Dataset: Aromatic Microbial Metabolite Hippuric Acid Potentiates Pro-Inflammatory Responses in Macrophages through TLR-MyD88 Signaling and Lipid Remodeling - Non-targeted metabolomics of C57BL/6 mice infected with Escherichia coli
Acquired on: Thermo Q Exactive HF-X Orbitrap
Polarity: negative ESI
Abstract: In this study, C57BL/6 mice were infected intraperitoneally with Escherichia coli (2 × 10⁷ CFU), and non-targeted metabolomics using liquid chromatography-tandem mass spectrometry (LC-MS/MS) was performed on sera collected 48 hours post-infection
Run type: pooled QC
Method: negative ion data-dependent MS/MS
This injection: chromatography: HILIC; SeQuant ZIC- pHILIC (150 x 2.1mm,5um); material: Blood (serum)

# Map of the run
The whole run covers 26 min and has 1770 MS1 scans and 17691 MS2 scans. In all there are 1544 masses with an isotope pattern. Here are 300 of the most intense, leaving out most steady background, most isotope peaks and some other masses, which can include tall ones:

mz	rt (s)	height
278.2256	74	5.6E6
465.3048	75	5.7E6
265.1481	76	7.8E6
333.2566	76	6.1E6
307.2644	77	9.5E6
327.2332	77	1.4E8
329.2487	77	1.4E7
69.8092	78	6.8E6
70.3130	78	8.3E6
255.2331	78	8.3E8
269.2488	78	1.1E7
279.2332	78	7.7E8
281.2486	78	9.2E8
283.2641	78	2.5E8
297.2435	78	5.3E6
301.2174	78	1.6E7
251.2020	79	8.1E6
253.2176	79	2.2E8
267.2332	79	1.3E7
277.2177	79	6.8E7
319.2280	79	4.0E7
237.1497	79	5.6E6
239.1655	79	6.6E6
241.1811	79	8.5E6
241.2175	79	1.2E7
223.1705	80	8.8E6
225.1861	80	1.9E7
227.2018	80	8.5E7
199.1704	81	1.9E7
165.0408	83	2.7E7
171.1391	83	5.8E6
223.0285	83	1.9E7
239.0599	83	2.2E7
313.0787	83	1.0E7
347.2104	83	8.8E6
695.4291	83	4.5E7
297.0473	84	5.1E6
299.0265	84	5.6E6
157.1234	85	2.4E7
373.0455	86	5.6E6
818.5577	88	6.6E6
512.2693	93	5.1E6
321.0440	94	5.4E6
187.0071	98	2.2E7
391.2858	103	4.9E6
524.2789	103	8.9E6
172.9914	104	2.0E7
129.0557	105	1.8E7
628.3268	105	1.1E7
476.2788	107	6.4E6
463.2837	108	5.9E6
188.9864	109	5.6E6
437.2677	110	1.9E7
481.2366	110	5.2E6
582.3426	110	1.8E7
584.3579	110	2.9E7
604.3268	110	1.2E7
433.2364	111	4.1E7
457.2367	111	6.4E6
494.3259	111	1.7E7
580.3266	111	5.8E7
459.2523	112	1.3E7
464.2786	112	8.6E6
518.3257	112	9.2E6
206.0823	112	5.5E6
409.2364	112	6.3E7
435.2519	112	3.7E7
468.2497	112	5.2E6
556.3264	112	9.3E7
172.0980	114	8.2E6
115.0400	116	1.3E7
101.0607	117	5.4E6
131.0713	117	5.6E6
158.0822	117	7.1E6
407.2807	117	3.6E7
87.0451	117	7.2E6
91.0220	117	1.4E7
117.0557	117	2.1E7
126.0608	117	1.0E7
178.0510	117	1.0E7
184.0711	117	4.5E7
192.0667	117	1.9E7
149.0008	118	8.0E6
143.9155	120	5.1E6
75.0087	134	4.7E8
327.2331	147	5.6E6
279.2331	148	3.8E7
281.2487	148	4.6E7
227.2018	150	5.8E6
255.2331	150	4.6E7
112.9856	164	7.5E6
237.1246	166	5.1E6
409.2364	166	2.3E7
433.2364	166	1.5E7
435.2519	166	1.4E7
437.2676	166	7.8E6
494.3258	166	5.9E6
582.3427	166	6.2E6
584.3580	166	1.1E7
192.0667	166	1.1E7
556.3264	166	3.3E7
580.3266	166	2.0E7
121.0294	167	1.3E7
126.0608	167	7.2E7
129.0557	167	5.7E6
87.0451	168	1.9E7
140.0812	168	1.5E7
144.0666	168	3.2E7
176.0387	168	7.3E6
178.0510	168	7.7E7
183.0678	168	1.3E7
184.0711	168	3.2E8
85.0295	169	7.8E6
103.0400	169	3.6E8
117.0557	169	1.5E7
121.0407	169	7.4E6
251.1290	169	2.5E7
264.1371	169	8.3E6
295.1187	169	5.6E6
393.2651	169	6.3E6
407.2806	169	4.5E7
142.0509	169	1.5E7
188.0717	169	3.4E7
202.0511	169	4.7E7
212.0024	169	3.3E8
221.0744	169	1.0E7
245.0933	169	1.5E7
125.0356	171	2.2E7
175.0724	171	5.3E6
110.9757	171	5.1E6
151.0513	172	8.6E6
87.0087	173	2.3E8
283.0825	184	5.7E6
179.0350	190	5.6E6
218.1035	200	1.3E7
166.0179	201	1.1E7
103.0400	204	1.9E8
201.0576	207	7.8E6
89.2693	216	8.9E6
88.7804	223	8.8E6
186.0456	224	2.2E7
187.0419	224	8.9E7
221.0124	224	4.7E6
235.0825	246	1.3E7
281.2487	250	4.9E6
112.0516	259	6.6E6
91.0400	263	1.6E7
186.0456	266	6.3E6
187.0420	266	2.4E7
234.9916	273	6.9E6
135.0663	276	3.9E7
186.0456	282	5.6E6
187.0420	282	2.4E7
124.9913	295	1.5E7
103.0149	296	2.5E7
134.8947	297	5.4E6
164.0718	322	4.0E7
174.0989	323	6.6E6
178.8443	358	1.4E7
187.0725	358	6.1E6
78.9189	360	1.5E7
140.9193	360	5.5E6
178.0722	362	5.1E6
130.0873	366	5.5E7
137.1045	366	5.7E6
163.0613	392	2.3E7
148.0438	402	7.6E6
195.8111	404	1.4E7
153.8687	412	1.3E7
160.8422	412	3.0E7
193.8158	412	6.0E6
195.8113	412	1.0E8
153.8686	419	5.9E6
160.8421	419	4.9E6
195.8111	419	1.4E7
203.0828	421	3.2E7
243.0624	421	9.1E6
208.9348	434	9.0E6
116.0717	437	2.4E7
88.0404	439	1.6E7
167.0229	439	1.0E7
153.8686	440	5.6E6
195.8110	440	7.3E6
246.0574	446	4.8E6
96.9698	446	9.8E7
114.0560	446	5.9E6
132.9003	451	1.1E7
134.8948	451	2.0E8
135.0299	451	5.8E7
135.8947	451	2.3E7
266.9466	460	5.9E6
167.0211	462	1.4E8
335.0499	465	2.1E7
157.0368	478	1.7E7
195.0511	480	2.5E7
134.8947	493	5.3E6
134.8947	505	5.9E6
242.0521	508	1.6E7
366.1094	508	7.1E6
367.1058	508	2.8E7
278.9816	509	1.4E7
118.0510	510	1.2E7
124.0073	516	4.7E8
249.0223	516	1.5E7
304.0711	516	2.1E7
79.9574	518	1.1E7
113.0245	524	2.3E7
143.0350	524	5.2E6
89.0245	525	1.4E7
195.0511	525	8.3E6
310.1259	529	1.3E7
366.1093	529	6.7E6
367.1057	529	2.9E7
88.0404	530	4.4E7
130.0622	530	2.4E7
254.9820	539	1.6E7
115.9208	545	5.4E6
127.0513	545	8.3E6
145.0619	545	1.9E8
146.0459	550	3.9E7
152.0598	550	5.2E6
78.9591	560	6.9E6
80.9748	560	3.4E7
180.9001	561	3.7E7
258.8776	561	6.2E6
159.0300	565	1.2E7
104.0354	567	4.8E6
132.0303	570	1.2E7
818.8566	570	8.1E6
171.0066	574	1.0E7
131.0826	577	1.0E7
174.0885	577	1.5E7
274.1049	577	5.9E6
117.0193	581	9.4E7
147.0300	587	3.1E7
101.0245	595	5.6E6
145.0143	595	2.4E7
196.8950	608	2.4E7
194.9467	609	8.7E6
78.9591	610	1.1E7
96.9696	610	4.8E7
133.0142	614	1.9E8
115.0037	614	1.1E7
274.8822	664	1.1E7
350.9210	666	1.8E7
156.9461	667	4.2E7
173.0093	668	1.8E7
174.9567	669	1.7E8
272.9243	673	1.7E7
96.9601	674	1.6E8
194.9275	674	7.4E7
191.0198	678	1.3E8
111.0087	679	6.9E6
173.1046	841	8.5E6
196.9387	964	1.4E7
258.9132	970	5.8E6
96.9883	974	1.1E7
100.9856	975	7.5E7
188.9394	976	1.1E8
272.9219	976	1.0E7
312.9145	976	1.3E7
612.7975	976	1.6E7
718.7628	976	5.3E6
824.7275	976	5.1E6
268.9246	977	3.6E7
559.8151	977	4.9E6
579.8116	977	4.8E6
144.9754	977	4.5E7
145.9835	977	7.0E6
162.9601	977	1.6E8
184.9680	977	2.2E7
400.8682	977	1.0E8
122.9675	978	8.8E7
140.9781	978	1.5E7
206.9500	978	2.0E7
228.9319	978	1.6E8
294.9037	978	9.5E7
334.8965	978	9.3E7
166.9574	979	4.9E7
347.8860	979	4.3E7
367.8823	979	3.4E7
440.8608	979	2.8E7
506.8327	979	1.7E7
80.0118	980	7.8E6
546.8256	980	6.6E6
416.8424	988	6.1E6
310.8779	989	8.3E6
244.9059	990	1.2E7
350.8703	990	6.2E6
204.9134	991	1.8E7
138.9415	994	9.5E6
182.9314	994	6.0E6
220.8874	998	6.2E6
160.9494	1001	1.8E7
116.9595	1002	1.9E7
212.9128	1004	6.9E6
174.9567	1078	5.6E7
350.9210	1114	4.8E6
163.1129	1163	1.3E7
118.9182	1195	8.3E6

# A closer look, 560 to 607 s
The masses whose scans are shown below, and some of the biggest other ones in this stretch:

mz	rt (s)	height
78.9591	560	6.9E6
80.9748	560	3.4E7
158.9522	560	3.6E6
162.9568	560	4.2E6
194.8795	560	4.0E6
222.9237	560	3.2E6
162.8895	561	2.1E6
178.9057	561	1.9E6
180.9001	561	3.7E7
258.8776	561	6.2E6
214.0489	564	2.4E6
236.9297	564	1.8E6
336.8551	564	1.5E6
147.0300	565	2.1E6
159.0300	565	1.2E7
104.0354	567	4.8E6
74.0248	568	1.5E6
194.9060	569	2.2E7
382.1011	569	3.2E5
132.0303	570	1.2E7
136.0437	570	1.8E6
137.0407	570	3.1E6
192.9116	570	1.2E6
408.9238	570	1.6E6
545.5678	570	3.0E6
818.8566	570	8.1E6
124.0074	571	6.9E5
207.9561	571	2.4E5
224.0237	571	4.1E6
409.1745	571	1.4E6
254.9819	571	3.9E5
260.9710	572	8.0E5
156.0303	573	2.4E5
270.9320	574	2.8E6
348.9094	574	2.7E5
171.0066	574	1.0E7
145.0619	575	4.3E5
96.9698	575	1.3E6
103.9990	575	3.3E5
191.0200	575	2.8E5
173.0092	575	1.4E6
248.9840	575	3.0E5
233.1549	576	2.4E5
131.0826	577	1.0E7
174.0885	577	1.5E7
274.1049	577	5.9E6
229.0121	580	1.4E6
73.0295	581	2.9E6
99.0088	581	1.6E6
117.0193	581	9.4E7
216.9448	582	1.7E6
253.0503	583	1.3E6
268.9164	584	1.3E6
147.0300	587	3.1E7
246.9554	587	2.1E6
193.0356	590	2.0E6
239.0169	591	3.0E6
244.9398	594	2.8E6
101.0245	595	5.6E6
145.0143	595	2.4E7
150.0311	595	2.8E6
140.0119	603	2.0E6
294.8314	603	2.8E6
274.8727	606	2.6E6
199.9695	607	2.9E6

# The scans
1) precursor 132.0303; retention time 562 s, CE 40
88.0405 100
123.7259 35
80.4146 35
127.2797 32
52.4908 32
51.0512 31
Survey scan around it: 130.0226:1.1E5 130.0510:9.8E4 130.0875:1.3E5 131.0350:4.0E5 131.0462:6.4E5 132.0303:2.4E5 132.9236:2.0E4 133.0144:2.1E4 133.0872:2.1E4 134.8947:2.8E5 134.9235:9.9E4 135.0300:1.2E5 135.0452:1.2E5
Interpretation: The ion is C4H6NO4-. This scan alone may not settle the call. Some main peaks are unassigned, so the spectrum may be mixed.

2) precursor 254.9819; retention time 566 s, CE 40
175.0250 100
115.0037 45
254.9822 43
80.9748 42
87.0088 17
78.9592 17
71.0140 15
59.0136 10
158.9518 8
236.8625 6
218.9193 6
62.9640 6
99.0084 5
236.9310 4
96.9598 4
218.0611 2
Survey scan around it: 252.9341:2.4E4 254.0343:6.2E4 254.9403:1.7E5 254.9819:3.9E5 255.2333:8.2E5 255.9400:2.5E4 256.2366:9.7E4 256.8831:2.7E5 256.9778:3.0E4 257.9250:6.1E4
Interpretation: Ion C6H7O9S-, likely [M-H]- of C6H8O9S; structure open.
Peak assignments:
  m/z 254.9822 precursor
  m/z 175.0250 C6H7O6- (loss of SO3)
  m/z 115.0037 C4H3O4-
  m/z 99.0084 C4H3O3-
  m/z 87.0088 C3H3O3-
  m/z 71.0140 C3H3O2-
  m/z 59.0136 C2H3O2-
Candidates for C6H8O9S [M-H]-, with the chance of each:
  ascorbic acid 2-sulfate, O=C1OC(C(O)CO)C(O)=C1OS(=O)(=O)O, p=0.16
  Ascorbic acid 3-sulfate, O=C1OC(C(O)CO)C(OS(=O)(=O)O)=C1O, p=0.13
  something else, p=0.71

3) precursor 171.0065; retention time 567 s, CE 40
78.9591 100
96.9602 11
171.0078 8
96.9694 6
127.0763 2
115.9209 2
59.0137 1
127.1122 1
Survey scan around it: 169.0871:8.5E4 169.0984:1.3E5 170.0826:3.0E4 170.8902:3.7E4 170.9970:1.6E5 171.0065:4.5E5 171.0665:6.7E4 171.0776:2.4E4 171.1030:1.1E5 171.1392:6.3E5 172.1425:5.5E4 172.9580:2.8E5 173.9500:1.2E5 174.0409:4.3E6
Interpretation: Ion C3H8O6P-, likely [M-H]- of C3H9O6P; structure open.
Peak assignments:
  m/z 171.0078 precursor
  m/z 96.9694 H2O4P- (loss of C3H6O2)
  m/z 78.9591 O3P- (loss of C3H8O3)
Candidates for C3H9O6P [M-H]-, with the chance of each:
  Glycerol 3-phosphate, O=P(O)(O)OCC(O)CO, p=0.27
  Glycerol 2-phosphate, O=P(O)(O)OC(CO)CO, p=0.23
  something else, p=0.50

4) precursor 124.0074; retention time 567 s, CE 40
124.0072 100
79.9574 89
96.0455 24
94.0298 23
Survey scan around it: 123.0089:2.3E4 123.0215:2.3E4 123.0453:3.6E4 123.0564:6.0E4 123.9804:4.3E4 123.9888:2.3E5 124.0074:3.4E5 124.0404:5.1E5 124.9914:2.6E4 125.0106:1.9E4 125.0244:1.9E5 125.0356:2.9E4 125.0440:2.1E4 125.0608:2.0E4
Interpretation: Taurine, NCCS(=O)(=O)O; C2H7NO3S, [M-H]-. No standard was run. Likely class: Organic sulfonic acids and derivatives.
Candidates for C2H7NO3S [M-H]-, with the chance of each:
  Taurine, NCCS(=O)(=O)O, p=0.94
  something else, p=0.06

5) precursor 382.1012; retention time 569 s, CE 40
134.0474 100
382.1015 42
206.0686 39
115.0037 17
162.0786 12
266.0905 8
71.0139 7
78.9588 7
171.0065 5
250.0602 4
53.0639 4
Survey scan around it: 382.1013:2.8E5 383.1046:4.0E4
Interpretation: C14H17N5O8, seen as [M-H]-. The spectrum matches S-N6-succinyladenosine, O=C(O)CC(Nc1ncnc2c1ncn2C1OC(CO)C(O)C1O)C(=O)O (MSI level 2).
Peak assignments:
  m/z 382.1015 precursor
  m/z 206.0686 C8H8N5O2-
  m/z 162.0786 C7H8N5-
  m/z 134.0474 C5H4N5- deprotonated adenine
  m/z 115.0037 C4H3O4- (*C(CC(=O)O)C(=O)O)
  m/z 71.0139 C3H3O2-

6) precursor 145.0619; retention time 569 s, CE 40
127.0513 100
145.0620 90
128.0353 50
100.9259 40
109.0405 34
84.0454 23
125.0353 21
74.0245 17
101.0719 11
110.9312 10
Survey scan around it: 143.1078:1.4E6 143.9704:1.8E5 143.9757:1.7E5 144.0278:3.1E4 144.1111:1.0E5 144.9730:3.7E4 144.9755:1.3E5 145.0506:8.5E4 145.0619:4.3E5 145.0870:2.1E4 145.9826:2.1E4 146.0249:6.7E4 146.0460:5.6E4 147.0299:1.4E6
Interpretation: [M-H]-, C5H10N2O3, NC(=O)CCC(N)C(=O)O, Glutamine [level 2].
Peak assignments:
  m/z 145.0620 precursor
  m/z 128.0353 C5H6NO3- (loss of NH3)
  m/z 127.0513 C5H7N2O2- (loss of H2O)
  m/z 109.0405 C5H5N2O- (loss of 2 H2O)
  m/z 101.0719 C4H9N2O- (loss of CO2)
  m/z 84.0454 C4H6NO- (loss of CH3NO2)
  m/z 74.0245 C2H4NO2- glycinate

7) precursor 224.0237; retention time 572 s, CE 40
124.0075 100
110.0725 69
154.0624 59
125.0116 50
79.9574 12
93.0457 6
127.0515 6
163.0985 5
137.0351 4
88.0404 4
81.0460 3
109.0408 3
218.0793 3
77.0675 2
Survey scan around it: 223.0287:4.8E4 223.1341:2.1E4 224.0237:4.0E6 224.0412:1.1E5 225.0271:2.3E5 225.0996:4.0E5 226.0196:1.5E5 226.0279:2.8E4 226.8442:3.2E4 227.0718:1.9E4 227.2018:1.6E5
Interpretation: Ion C6H10NO6S-, likely [M-H]- of C6H11NO6S; structure open.
Peak assignments:
  m/z 124.0075 C2H6NO3S-
Candidates for C6H11NO6S [M-H]-, with the chance of each:
  succinoyltaurine, O=C(O)CCC(=O)NCCS(=O)(=O)O, p=0.41
  something else, p=0.59

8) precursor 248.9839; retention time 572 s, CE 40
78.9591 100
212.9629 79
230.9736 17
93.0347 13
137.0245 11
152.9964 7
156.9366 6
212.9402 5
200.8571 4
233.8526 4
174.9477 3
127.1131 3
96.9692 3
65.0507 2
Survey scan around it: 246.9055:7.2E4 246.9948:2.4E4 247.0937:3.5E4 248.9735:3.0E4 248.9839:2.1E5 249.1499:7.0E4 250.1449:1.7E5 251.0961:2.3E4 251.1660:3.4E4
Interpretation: Likely inorganic or metal-containing ion.

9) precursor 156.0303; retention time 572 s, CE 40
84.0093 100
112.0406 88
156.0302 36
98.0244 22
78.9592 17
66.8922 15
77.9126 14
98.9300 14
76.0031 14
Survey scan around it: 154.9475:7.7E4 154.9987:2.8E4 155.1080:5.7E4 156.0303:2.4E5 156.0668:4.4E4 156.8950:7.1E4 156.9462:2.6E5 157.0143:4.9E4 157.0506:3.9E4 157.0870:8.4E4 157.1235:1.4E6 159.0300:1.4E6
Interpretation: The ion is C6H6NO4-.
Peak assignments:
  m/z 156.0302 precursor
  m/z 112.0406 C5H6NO2- (loss of CO2)
  m/z 98.0244 C4H4NO2- (loss of C2H2O2)
  m/z 84.0093 C3H2NO2- (loss of C3H4O2)
  m/z 76.0031 CH2NO3- (loss of C5H4O)

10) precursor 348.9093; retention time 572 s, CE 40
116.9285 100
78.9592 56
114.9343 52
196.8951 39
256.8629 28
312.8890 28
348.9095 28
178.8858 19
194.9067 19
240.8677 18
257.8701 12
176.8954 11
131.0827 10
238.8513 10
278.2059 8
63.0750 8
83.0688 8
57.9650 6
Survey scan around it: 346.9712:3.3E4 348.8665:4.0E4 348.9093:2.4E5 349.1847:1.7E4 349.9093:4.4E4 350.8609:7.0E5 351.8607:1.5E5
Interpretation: Likely inorganic or metal-containing ion.

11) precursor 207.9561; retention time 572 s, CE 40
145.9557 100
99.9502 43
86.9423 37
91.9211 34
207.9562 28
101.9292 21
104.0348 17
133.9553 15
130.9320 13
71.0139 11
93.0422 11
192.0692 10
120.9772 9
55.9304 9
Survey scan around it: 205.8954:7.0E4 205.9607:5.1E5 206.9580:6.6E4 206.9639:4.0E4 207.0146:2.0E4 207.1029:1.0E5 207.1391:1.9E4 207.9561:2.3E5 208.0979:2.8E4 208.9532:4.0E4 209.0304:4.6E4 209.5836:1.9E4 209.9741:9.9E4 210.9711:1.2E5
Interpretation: Likely inorganic or metal-containing ion.

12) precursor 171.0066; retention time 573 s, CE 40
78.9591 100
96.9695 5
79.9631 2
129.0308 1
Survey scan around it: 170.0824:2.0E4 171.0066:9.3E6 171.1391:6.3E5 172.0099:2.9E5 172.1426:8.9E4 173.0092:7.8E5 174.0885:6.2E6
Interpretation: Tentatively Glycerol 3-phosphate, O=P(O)(O)OCC(O)CO or a related isomer (C3H9O6P, [M-H]-).
Peak assignments:
  m/z 96.9695 H2O4P- (loss of C3H6O2)
  m/z 78.9591 O3P- (loss of C3H8O3)
Candidates for C3H9O6P [M-H]-, with the chance of each:
  Glycerol 3-phosphate, O=P(O)(O)OCC(O)CO, p=0.43
  Glycerol 2-phosphate, O=P(O)(O)OC(CO)CO, p=0.12
  something else, p=0.45

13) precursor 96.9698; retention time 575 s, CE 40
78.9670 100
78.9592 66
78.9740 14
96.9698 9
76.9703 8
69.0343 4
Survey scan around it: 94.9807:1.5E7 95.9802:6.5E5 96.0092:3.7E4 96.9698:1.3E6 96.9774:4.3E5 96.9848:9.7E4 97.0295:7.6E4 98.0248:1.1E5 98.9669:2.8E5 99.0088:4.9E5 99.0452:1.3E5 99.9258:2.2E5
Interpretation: Likely inorganic or metal-containing ion.

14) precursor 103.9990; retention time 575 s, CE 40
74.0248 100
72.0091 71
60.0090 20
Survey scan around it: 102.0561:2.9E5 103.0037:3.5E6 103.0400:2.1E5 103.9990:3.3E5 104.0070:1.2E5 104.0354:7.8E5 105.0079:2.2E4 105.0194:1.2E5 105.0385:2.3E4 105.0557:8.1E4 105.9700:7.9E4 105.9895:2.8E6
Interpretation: Best ion formula, uncertain: C2H2NO4-. The spectrum may be mixed.

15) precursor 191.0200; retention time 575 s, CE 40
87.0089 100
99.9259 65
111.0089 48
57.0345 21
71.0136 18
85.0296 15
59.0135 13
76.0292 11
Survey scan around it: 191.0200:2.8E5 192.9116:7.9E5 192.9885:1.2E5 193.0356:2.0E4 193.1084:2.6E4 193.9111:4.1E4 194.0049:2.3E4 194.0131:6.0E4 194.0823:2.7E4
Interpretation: [M-H]- of C6H8O7; best candidate, uncertain: Citric acid, O=C(O)CC(O)(CC(=O)O)C(=O)O.
Peak assignments:
  m/z 111.0089 C5H3O3- (loss of CH4O4)
  m/z 87.0089 C3H3O3-
  m/z 85.0296 C4H5O2-
  m/z 71.0136 C3H3O2-
  m/z 59.0135 C2H3O2-
  m/z 57.0345 C3H5O-
Candidates for C6H8O7 [M-H]-, with the chance of each:
  Citric acid, O=C(O)CC(O)(CC(=O)O)C(=O)O, p=0.65
  galactaro-1,5-lactone, O=C1OC(C(=O)O)C(O)C(O)C1O, p=0.04
  2,4,5-trihydroxy-6-oxooxane-2-carboxylic acid, O=C1OC(O)(C(=O)O)CC(O)C1O, p=0.03
  something else, p=0.28

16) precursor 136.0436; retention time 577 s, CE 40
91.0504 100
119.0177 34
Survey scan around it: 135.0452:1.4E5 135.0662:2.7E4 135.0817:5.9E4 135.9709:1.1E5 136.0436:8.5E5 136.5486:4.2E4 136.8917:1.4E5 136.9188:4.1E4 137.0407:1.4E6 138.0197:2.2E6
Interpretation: Best ion formula, uncertain: C4H10NO2S-.

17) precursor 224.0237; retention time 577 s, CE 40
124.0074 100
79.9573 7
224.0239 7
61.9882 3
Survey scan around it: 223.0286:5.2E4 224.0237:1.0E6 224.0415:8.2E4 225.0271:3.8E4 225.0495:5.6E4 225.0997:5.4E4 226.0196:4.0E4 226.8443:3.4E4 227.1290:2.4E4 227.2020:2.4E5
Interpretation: Ion C6H10NO6S-, likely [M-H]- of C6H11NO6S; structure open.
Peak assignments:
  m/z 224.0239 precursor
  m/z 124.0074 C2H6NO3S-
Candidates for C6H11NO6S [M-H]-, with the chance of each:
  succinoyltaurine, O=C(O)CCC(=O)NCCS(=O)(=O)O, p=0.13
  something else, p=0.87

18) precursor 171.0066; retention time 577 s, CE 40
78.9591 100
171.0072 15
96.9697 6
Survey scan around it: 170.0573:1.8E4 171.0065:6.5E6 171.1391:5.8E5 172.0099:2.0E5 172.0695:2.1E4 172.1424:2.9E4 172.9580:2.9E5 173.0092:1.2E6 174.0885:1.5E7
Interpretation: Ion C3H8O6P-, likely [M-H]- of C3H9O6P; structure open.
Peak assignments:
  m/z 171.0072 precursor
  m/z 96.9697 H2O4P- (loss of C3H6O2)
  m/z 78.9591 O3P- (loss of C3H8O3)
Candidates for C3H9O6P [M-H]-, with the chance of each:
  Glycerol 3-phosphate, O=P(O)(O)OCC(O)CO, p=0.27
  Glycerol 2-phosphate, O=P(O)(O)OC(CO)CO, p=0.23
  something else, p=0.50

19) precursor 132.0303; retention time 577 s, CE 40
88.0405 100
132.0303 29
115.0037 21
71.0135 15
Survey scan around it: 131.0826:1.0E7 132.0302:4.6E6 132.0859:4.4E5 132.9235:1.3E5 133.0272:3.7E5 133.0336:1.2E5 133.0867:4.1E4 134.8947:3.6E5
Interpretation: Aspartic acid, NC(CC(=O)O)C(=O)O; C4H7NO4, [M-H]-. No standard was run.
Peak assignments:
  m/z 132.0303 precursor
  m/z 115.0037 C4H3O4- (loss of NH3)
  m/z 88.0405 C3H6NO2- (loss of CO2)
  m/z 71.0135 C3H3O2- (loss of CH3NO2)
Candidates for C4H7NO4 [M-H]-, with the chance of each:
  Aspartic acid, NC(CC(=O)O)C(=O)O, p=0.97
  something else, p=0.03

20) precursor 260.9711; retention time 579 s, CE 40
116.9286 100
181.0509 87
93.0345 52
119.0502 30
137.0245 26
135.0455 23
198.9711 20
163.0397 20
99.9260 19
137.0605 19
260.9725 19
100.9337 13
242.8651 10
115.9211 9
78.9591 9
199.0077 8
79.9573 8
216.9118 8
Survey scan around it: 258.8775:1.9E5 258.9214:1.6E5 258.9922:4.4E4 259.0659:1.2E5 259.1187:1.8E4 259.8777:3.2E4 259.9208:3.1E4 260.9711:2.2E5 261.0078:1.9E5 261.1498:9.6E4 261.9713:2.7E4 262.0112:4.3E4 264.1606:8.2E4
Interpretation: Likely inorganic or metal-containing ion. This scan alone may not settle the call. The spectrum may be mixed.

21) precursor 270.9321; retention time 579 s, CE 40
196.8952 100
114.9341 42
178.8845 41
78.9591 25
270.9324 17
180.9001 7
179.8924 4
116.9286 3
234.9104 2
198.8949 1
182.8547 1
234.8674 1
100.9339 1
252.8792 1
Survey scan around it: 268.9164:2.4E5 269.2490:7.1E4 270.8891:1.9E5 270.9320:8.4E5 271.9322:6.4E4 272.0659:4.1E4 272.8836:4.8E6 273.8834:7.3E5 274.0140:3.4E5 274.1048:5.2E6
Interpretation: Likely inorganic or metal-containing ion.

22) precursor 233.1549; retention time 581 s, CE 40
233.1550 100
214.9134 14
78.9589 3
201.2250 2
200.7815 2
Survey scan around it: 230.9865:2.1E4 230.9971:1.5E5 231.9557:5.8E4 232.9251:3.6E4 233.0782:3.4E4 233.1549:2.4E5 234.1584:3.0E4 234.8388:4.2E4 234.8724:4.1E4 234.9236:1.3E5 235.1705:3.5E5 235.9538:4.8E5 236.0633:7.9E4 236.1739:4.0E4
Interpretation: Best ion formula, uncertain: C15H21O2-.

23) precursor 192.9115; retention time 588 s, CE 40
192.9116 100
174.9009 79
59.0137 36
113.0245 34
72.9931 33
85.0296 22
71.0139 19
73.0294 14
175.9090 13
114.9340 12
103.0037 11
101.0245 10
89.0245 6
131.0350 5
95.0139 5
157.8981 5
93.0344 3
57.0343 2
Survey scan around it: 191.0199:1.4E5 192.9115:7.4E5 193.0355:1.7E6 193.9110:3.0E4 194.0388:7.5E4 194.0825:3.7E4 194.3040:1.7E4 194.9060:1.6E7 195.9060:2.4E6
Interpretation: Likely inorganic or metal-containing ion. This scan alone may not settle the call. The spectrum may be mixed.

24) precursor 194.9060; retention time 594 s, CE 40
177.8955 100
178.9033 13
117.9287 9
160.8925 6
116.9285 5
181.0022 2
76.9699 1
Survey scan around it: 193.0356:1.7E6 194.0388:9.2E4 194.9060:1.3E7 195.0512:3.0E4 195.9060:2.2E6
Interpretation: Likely inorganic or metal-containing ion.

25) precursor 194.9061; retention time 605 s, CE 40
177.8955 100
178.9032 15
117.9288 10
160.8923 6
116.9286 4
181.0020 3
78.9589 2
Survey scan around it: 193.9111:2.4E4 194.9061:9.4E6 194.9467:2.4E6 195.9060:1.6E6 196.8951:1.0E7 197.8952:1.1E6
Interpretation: Likely inorganic or metal-containing ion.

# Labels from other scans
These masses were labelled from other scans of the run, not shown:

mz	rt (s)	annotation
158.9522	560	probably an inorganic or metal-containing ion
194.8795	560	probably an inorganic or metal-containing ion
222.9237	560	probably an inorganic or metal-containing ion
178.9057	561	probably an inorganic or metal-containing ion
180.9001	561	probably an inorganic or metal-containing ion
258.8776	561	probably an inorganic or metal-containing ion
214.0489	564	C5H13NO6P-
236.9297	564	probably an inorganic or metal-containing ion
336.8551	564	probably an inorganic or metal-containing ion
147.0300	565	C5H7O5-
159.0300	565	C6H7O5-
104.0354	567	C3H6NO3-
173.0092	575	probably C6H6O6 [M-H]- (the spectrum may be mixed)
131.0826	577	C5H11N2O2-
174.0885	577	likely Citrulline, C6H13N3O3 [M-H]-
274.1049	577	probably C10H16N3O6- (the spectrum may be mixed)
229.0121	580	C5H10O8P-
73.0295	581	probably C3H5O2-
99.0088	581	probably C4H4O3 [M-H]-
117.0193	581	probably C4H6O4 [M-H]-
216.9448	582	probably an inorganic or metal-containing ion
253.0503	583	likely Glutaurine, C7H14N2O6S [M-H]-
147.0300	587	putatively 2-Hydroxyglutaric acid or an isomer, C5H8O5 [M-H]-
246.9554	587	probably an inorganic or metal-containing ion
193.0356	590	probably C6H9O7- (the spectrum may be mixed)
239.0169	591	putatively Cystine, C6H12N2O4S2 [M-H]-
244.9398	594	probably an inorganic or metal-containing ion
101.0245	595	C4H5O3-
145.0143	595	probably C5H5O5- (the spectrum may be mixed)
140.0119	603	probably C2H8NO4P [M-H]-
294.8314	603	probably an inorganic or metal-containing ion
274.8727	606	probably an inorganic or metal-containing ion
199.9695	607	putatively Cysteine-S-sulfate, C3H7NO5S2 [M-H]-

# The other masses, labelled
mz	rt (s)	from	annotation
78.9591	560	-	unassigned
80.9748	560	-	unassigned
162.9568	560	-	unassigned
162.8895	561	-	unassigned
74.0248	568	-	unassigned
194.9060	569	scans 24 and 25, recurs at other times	probably an inorganic or metal-containing ion (perhaps background, or a peak's tail)
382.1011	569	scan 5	putatively S-N6-succinyladenosine, C14H17N5O8 [M-H]-
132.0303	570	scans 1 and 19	Aspartic acid, C4H7NO4 [M-H]-
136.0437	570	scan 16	tentatively C4H10NO2S-
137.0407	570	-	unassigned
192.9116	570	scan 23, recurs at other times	probably an inorganic or metal-containing ion (perhaps background, or a peak's tail)
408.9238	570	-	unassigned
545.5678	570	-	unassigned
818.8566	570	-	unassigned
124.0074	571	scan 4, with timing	Taurine, C2H7NO3S [M-H]-, though it may just be an in-source fragment of the molecule that gives 224.0237 (C6H11NO6S)
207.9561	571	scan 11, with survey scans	probably an isotope peak of 205.9607
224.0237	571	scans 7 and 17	probably C6H11NO6S [M-H]-
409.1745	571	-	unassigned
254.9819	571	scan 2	probably C6H8O9S [M-H]-
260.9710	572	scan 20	probably an inorganic or metal-containing ion
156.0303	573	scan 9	C6H6NO4-
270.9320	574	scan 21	probably an inorganic or metal-containing ion
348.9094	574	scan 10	probably an inorganic or metal-containing ion
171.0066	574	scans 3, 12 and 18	tentatively Glycerol 3-phosphate or an isomer, C3H9O6P [M-H]-
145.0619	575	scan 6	putatively Glutamine, C5H10N2O3 [M-H]-
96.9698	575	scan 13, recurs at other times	probably an inorganic or metal-containing ion (perhaps background, or a peak's tail)
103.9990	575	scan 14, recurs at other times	tentatively C2H2NO4- (the spectrum may be mixed) (perhaps background, or a peak's tail)
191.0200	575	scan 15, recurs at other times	tentatively Citric acid, C6H8O7 [M-H]- (perhaps background, or a peak's tail)
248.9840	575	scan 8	probably an inorganic or metal-containing ion
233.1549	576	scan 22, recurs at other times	tentatively C15H21O2- (perhaps background, or a peak's tail)
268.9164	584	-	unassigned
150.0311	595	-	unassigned